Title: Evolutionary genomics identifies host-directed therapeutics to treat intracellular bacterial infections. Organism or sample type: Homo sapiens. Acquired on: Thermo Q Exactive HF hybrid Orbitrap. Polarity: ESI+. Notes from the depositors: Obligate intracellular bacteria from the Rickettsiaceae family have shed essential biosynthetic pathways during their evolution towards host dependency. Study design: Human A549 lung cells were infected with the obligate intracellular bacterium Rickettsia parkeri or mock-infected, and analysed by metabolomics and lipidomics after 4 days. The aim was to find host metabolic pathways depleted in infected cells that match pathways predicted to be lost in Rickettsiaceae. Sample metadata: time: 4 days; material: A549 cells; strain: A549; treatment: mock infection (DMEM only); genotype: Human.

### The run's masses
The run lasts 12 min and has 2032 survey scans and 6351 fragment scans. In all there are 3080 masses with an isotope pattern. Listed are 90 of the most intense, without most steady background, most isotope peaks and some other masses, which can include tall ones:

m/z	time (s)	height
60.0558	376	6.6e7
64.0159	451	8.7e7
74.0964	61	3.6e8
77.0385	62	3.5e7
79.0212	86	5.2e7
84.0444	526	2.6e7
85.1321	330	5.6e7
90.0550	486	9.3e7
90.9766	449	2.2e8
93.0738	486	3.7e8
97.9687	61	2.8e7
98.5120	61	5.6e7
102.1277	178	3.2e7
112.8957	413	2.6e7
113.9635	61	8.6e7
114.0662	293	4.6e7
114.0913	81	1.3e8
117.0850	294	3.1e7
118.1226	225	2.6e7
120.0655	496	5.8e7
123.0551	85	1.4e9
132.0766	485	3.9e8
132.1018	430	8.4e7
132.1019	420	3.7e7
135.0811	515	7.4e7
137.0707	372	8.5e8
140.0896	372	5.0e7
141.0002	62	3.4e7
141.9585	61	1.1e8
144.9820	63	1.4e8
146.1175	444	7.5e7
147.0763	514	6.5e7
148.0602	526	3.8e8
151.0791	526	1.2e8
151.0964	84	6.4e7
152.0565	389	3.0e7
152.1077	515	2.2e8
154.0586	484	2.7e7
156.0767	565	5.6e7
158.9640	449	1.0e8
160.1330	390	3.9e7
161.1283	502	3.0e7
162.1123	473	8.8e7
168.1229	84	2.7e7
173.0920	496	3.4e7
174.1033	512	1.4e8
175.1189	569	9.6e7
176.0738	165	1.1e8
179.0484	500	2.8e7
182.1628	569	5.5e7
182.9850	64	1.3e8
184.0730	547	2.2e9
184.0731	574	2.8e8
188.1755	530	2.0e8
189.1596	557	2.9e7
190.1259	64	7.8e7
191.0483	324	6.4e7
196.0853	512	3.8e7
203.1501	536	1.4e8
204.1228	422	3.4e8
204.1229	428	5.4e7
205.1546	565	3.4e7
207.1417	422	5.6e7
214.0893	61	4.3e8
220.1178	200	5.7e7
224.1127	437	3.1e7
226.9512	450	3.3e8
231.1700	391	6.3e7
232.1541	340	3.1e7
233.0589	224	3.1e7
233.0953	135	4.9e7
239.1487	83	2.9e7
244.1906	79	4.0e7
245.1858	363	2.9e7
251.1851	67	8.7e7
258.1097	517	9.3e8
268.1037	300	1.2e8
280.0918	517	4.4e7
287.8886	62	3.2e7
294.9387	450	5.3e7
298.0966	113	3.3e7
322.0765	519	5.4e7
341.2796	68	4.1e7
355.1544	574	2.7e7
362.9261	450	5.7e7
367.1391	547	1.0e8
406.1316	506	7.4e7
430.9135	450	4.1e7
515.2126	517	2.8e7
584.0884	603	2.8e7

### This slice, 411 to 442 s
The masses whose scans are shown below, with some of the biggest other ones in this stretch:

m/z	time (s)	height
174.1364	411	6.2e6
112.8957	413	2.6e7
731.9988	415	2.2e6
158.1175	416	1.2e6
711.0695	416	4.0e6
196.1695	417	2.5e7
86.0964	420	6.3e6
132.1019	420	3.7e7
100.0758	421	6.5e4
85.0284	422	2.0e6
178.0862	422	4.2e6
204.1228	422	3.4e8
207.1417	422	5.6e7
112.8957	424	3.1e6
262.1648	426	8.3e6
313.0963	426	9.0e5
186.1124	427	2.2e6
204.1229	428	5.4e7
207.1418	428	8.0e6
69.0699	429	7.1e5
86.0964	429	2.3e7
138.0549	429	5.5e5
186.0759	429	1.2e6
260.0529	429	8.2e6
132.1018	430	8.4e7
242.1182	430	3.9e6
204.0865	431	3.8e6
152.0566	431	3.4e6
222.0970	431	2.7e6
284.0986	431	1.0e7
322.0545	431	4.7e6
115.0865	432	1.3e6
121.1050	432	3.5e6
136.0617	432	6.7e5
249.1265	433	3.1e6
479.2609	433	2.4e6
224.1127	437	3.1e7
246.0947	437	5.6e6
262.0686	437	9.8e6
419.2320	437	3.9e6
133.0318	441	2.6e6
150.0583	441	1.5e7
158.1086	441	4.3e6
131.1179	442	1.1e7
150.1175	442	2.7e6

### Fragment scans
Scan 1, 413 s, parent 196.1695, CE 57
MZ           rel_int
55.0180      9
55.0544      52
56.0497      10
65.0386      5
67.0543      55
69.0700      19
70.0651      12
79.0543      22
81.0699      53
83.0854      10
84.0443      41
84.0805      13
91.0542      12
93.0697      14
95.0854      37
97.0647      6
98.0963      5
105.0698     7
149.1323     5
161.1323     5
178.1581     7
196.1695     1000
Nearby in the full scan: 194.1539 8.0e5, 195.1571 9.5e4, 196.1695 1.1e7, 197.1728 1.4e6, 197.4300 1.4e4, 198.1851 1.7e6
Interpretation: Likely formula C12H21NO ([M+H]+, ion C12H22NO+).
Peaks:
55.0180 C3H3O+ (loss of C9H19N)
55.0544 C4H7+ (loss of C8H15NO)
56.0497 C3H6N+ (loss of C9H16O)
65.0386 C5H5+ (loss of C7H17NO)
67.0543 C5H7+ (loss of C7H15NO)
69.0700 C5H9+ (loss of C7H13NO)
70.0651 C4H8N+ (loss of C8H14O)
79.0543 C6H7+ (loss of C6H15NO)
81.0699 C6H9+ (loss of C6H13NO)
83.0854 C6H11+ (loss of C6H11NO)
84.0443 C4H6NO+ (loss of C8H16)
84.0805 C5H10N+ (loss of C7H12O)
91.0542 C7H7+
93.0697 C7H9+ (loss of C5H13NO)
95.0854 C7H11+ (loss of C5H11NO)
97.0647 C6H9O+ (loss of C6H13N)
98.0963 C6H12N+ (loss of C6H10O)
105.0698 C8H9+
149.1323 C11H17+ (loss of CH5NO)
161.1323 C12H17+ (loss of H2O + NH3)
178.1581 C12H20N+ (loss of H2O)
196.1695 C12H22NO+ precursor
Possible structures for C12H21NO [M+H]+ (probability):
5-[(E)-oct-1-enyl]pyrrolidin-2-one, CCCCCCC=CC1CCC(=O)N1 (16%)
none of these (84%)

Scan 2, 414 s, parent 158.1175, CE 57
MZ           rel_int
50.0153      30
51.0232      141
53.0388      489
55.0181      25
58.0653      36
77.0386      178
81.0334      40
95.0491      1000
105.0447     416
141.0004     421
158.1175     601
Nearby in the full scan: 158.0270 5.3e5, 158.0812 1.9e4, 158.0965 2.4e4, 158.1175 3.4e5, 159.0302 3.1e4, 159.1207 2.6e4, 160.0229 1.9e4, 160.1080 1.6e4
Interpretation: The ion is C8H16NO2+.
Peaks:
51.0232 C4H3+
53.0388 C4H5+ (loss of C4H11NO2)
77.0386 C6H5+
95.0491 C6H7O+
158.1175 C8H16NO2+ precursor

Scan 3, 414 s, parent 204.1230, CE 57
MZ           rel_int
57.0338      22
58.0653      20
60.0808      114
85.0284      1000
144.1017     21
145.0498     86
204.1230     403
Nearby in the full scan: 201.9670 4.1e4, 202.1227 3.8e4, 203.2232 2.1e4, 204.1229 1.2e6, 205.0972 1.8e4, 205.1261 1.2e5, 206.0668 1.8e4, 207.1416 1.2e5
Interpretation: Putatively Acetylcarnitine (C9H17NO4, [M+H]+): CC(=O)OC(CC(=O)[O-])C[N+](C)(C)C.
Peaks:
57.0338 C3H5O+ (loss of C6H13NO3)
58.0653 C3H8N+ dimethyliminium
60.0808 C3H10N+ protonated trimethylamine
85.0284 C4H5O2+ acylcarnitine marker
144.1017 C7H14NO2+ (loss of C2H4O2)
145.0498 C6H9O4+ (loss of C3H9N)
204.1230 C9H18NO4+ precursor

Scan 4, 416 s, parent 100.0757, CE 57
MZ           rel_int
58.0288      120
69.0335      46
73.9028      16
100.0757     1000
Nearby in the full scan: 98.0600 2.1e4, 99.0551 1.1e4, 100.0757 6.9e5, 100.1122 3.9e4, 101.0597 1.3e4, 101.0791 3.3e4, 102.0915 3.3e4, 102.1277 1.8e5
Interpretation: The ion is C5H10NO+.
Peaks:
58.0288 C2H4NO+ (loss of C3H6)
69.0335 C4H5O+ (loss of CH5N)
100.0757 C5H10NO+ precursor
Possible structures for C5H9NO [M+H]+ (probability):
N-methylcyclopropanecarboxamide, CNC(=O)C1CC1 (12%)
N-methylbut-2-enamide, CC=CC(=O)NC (5%)
1-propylaziridin-2-one, CCCN1CC1=O (4%)
none of these (79%)

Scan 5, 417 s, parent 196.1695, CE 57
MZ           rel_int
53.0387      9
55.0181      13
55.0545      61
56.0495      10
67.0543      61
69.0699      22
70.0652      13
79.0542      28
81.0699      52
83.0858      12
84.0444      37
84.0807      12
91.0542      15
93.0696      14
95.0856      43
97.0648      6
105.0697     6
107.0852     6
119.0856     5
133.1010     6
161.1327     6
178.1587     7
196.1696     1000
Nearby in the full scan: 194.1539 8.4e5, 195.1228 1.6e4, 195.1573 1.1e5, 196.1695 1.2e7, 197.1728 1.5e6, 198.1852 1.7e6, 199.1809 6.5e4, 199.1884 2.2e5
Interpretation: Likely formula C12H21NO ([M+H]+, ion C12H22NO+).
Peaks:
53.0387 C4H5+ (loss of C8H17NO)
55.0181 C3H3O+ (loss of C9H19N)
55.0545 C4H7+ (loss of C8H15NO)
56.0495 C3H6N+ (loss of C9H16O)
67.0543 C5H7+ (loss of C7H15NO)
69.0699 C5H9+ (loss of C7H13NO)
70.0652 C4H8N+ (loss of C8H14O)
79.0542 C6H7+ (loss of C6H15NO)
81.0699 C6H9+ (loss of C6H13NO)
83.0858 C6H11+ (loss of C6H11NO)
84.0444 C4H6NO+ (loss of C8H16)
84.0807 C5H10N+ (loss of C7H12O)
91.0542 C7H7+
93.0696 C7H9+ (loss of C5H13NO)
95.0856 C7H11+ (loss of C5H11NO)
97.0648 C6H9O+ (loss of C6H13N)
105.0697 C8H9+
107.0852 C8H11+ (loss of C4H11NO)
119.0856 C9H11+
133.1010 C10H13+
161.1327 C12H17+ (loss of H2O + NH3)
178.1587 C12H20N+ (loss of H2O)
196.1696 C12H22NO+ precursor
Possible structures for C12H21NO [M+H]+ (probability):
5-[(E)-oct-1-enyl]pyrrolidin-2-one, CCCCCCC=CC1CCC(=O)N1 (16%)
none of these (84%)

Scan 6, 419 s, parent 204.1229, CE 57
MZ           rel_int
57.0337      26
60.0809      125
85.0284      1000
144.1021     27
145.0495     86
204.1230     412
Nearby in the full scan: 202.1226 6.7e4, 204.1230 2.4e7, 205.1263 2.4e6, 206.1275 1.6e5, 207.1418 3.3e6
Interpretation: Acetylcarnitine, C9H17NO4, [M+H]+, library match (level 2). SMILES CC(=O)OC(CC(=O)[O-])C[N+](C)(C)C. (Lipids and lipid-like molecules / Fatty Acyls).
Peaks:
57.0337 C3H5O+ (loss of C6H13NO3)
60.0809 C3H10N+ protonated trimethylamine
85.0284 C4H5O2+ acylcarnitine marker
144.1021 C7H14NO2+ (loss of C2H4O2)
145.0495 C6H9O4+ (loss of C3H9N)
204.1230 C9H18NO4+ precursor

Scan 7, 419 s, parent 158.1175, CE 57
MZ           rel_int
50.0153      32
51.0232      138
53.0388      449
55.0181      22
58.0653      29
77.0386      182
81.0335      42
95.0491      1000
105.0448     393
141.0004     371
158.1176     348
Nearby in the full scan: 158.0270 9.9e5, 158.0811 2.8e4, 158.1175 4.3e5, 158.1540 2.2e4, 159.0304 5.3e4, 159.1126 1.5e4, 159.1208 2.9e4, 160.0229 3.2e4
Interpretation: The ion is C8H16NO2+.
Peaks:
51.0232 C4H3+
53.0388 C4H5+ (loss of C4H11NO2)
77.0386 C6H5+
81.0335 C5H5O+
95.0491 C6H7O+
158.1176 C8H16NO2+ precursor

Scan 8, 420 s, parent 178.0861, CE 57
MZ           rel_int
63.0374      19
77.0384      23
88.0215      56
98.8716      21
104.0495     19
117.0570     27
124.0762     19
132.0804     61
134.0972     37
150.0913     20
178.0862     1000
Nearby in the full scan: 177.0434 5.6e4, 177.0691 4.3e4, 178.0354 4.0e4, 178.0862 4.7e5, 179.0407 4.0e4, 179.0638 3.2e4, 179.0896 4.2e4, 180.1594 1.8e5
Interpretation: The ion is C10H12NO2+.
Peaks:
77.0384 C6H5+ (loss of C4H7NO2)
104.0495 C7H6N+ (loss of C3H6O2)
117.0570 C8H7N+•
124.0762 C7H10NO+ (loss of C3H2O)
132.0804 C9H10N+ (loss of CH2O2)
134.0972 C9H12N+ (loss of CO2)
150.0913 C9H12NO+ (loss of CO)
178.0862 C10H12NO2+ precursor

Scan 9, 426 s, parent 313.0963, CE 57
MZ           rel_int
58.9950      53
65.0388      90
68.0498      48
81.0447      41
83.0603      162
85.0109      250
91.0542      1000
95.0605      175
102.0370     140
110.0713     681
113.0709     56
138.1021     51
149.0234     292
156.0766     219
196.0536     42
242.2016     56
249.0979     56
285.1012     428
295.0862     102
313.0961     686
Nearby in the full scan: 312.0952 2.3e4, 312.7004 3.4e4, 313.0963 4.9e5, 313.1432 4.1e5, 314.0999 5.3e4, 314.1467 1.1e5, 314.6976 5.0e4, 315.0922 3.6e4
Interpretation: Formula only (level 4): C12H16N4O4S, [M+H]+.
Peaks:
58.9950 C2H3S+
65.0388 C5H5+
68.0498 C4H6N+
81.0447 C4H5N2+
83.0603 C4H7N2+
85.0109 C4H5S+
91.0542 C7H7+
95.0605 C5H7N2+
102.0370 C4H8NS+
110.0713 C5H8N3+
113.0709 C5H9N2O+
138.1021 C7H12N3+ (loss of C5H5NO4S)
149.0234 C8H5O3+ (loss of C4H12N4OS)
156.0766 C6H10N3O2+ (loss of C6H7NO2S)
196.0536 C8H10N3OS+ (loss of C4H7NO3)
249.0979 C11H13N4O3+ (loss of CH4OS)
285.1012 C11H17N4O3S+ (loss of CO)
295.0862 C12H15N4O3S+ (loss of H2O)
313.0961 C12H17N4O4S+ precursor

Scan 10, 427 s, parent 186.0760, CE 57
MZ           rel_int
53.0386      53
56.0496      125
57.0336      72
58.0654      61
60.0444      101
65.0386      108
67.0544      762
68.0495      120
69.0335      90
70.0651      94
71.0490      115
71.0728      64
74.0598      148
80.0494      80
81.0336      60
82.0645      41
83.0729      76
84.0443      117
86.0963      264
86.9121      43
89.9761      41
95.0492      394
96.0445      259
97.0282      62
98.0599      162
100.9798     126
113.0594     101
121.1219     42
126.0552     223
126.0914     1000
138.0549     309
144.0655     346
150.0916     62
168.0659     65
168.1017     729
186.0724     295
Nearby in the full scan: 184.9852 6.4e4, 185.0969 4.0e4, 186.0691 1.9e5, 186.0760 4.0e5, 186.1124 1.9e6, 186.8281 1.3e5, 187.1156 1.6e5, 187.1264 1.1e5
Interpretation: The ion is C8H12NO4+. May be an in-source fragment.
Peaks:
53.0386 C4H5+ (loss of C4H7NO4)
56.0496 C3H6N+ (loss of C5H6O4)
57.0336 C3H5O+ (loss of C5H7NO3)
58.0654 C3H8N+ (loss of C5H4O4)
60.0444 C2H6NO+ (loss of C6H6O3)
65.0386 C5H5+ (loss of C3H7NO4)
67.0544 C5H7+ (loss of C3H5NO4)
68.0495 C4H6N+ (loss of C4H6O4)
69.0335 C4H5O+ (loss of C4H7NO3)
70.0651 C4H8N+ (loss of C4H4O4)
71.0490 C4H7O+ (loss of C4H5NO3)
74.0598 C3H8NO+ (loss of C5H4O3)
80.0494 C5H6N+ (loss of C3H6O4)
81.0336 C5H5O+ (loss of C3H7NO3)
82.0645 C5H8N+ (loss of C3H4O4)
84.0443 C4H6NO+ (loss of C4H6O3)
86.0963 C5H12N+ (loss of C3O4)
95.0492 C6H7O+ (loss of C2H5NO3)
96.0445 C5H6NO+ (loss of C3H6O3)
97.0282 C5H5O2+ (loss of C3H7NO2)
98.0599 C5H8NO+ (loss of C3H4O3)
113.0594 C6H9O2+ (loss of C2H3NO2)
126.0552 C6H8NO2+ (loss of C2H4O2)
138.0549 C7H8NO2+ (loss of CH4O2)
144.0655 C6H10NO3+ (loss of C2H2O)
168.0659 C8H10NO3+ (loss of H2O)

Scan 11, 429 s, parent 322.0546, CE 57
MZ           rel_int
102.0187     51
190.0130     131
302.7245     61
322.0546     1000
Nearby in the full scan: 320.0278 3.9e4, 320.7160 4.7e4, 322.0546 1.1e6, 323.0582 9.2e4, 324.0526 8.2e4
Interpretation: Likely formula C10H13N5O5 ([M+K]+, ion C10H13KN5O5+). Likely class: Purine nucleosides. Another ion of the same compound would help confirm this.
Peaks:
102.0187 C3H4NO3+
322.0546 C10H13KN5O5+ precursor

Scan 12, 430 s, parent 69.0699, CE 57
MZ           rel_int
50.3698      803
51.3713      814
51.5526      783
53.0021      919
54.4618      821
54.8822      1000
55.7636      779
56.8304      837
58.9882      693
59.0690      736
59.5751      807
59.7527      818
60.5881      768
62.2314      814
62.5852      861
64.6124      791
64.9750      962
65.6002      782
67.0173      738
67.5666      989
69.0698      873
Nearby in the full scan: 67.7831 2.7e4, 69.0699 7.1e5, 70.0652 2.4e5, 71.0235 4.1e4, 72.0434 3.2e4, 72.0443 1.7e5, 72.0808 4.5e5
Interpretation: Ion formula probably C5H9+. Another ion of the same compound would help confirm this.

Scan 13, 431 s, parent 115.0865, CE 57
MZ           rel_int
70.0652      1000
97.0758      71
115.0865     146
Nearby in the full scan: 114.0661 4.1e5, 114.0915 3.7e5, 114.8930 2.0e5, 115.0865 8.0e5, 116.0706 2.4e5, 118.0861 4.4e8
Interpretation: The ion is C5H11N2O+. Likely class: Carboxylic acids and derivatives.
Peaks:
70.0652 C4H8N+ (loss of CH3NO)
97.0758 C5H9N2+ (loss of H2O)
115.0865 C5H11N2O+ precursor
Possible structures (probability):
3-aminopiperidin-2-one, NC1CCCNC1=O as [M+H]+ (34%)
Ornithine, NCCCC(N)C(=O)O as [M+H-H2O]+ (28%)
prolinamide, NC(=O)C1CCCN1 as [M+H]+ (7%)
none of these (31%)

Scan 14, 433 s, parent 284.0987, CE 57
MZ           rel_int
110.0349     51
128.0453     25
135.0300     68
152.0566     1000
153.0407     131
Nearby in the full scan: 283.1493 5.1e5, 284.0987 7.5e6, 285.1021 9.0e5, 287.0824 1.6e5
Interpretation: Appears at about the same time as scan 11, and the two masses fit one molecule, C10H13N5O5, as [M+K]+ there and [M+H]+ here. That would make the ion C10H14N5O5+.
Peaks:
110.0349 C4H4N3O+ (loss of C6H10N2O4)
135.0300 C5H3N4O+ (loss of C5H11NO4)
152.0566 C5H6N5O+ (loss of C5H8O4)
153.0407 C5H5N4O2+ (loss of C5H9NO3)
Possible structures for C10H13N5O5 [M+H]+ (probability):
Guanosine, Nc1nc2c(ncn2C2OC(CO)C(O)C2O)c(=O)[nH]1 (43%)
none of these (57%)

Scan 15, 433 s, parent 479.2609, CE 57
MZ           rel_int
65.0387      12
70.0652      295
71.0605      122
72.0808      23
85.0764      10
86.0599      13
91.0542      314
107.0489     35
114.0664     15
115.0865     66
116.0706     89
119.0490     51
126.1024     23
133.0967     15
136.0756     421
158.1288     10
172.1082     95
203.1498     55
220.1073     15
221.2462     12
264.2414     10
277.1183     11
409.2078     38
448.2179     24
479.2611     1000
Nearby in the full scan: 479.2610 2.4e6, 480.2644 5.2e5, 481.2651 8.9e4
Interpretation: Likely formula C22H34N6O6 ([M+H]+, ion C22H35N6O6+).
Peaks:
70.0652 C4H8N+
71.0605 C3H7N2+
72.0808 C4H10N+
91.0542 C7H7+
107.0489 C7H7O+
115.0865 C5H11N2O+
116.0706 C5H10NO2+
119.0490 C8H7O+
126.1024 C6H12N3+
136.0756 C8H10NO+
172.1082 C7H14N3O2+
203.1498 C8H19N4O2+
409.2078 C19H29N4O6+ (loss of C3H6N2)
448.2179 C21H30N5O6+ (loss of CH5N)
479.2611 C22H35N6O6+ precursor

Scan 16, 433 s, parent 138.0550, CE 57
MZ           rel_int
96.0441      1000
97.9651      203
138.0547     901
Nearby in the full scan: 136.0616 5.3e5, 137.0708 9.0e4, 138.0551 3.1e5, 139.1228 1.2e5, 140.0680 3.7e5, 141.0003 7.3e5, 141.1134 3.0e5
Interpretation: The ion is C7H8NO2+. A better scan would help confirm this.
Peaks:
96.0441 C5H6NO+ (loss of C2H2O)
138.0547 C7H8NO2+ precursor

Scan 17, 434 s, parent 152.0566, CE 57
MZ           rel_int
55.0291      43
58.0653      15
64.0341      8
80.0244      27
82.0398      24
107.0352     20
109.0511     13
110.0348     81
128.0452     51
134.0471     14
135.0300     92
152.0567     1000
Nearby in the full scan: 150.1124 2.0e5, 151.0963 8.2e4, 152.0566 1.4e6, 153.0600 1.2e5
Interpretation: The ion is C5H6N5O+. Likely class: Imidazopyrimidines.
Peaks:
55.0291 C2H3N2+ (loss of C3H3N3O)
80.0244 C3H2N3+ (loss of C2H4N2O)
82.0398 C3H4N3+ (loss of C2H2N2O)
107.0352 C4H3N4+ (loss of CH3NO)
109.0511 C4H5N4+ (loss of HNCO)
110.0348 C4H4N3O+ (loss of CH2N2)
135.0300 C5H3N4O+ (loss of NH3)
152.0567 C5H6N5O+ precursor

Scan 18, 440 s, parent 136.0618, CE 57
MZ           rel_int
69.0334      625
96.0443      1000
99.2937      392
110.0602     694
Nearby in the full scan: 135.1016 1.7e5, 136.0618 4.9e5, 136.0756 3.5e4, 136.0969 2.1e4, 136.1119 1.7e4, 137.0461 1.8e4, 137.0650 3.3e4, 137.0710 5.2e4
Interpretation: The ion is C5H6N5+. A better scan would help confirm this.

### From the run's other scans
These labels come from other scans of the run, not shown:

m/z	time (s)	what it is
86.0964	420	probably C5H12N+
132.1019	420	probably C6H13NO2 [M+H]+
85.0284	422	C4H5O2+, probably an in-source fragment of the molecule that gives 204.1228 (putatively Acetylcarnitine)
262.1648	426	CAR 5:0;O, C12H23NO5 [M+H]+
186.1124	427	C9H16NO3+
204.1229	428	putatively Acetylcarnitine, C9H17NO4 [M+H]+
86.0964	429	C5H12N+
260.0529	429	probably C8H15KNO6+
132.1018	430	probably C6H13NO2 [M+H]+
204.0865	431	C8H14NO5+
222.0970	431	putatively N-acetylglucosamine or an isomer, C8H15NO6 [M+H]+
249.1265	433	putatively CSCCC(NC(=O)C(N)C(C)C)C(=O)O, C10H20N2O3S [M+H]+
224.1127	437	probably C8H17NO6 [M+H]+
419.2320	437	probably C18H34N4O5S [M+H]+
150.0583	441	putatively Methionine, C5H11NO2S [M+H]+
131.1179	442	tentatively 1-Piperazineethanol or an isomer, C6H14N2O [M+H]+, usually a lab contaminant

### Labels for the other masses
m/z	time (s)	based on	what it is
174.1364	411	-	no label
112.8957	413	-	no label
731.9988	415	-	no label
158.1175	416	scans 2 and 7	C8H16NO2+
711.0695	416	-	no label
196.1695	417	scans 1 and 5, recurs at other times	probably C12H21NO [M+H]+ (perhaps background, or a peak's tail)
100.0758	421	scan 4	C5H10NO+
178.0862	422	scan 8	C10H12NO2+
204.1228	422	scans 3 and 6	putatively Acetylcarnitine, C9H17NO4 [M+H]+
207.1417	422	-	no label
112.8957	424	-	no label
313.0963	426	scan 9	probably C12H16N4O4S [M+H]+
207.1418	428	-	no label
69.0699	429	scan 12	tentatively C5H9+
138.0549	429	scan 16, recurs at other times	probably C7H8NO2+ (perhaps background, or a peak's tail)
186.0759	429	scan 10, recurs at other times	C8H12NO4+ (perhaps background, or a peak's tail)
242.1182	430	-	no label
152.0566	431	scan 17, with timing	C5H6N5O+, probably an in-source fragment of the molecule that gives 284.0986 (C10H13N5O5)
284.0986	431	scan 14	probably C10H13N5O5 [M+H]+
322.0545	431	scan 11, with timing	probably [M+K]+ of the molecule that gives 284.0986 (C10H13N5O5)
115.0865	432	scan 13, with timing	C5H11N2O+, probably an in-source fragment of the molecule that gives 479.2609 (C22H34N6O6)
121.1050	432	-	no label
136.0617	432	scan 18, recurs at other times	probably C5H6N5+ (perhaps background, or a peak's tail)
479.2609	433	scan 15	probably C22H34N6O6 [M+H]+
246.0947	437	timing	probably [M+Na]+ of the molecule that gives 224.1127 (C8H17NO6)
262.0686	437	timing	probably [M+K]+ of the molecule that gives 224.1127 (C8H17NO6)
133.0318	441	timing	probably [M+H-NH3]+ of the molecule that gives 150.0583 (putatively Methionine)
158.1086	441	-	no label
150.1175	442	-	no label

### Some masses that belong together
- At 422 s, 2 masses probably come from one molecule, putatively Acetylcarnitine (C9H17NO4): 204.1228 [M+H]+ and 85.0284 fragment.
- At 431 s, 3 masses probably come from one molecule, C10H13N5O5: 284.0986 [M+H]+, 322.0545 [M+K]+ and 152.0566 fragment.
- At 433 s, 2 masses probably come from one molecule, C22H34N6O6: 479.2609 [M+H]+ and 115.0865 fragment.
- At 437 s, 3 masses probably come from one molecule, C8H17NO6: 224.1127 [M+H]+, 246.0947 [M+Na]+ and 262.0686 [M+K]+.
- At 441 s, 2 masses probably come from one molecule, putatively Methionine (C5H11NO2S): 150.0583 [M+H]+ and 133.0318 [M+H-NH3]+.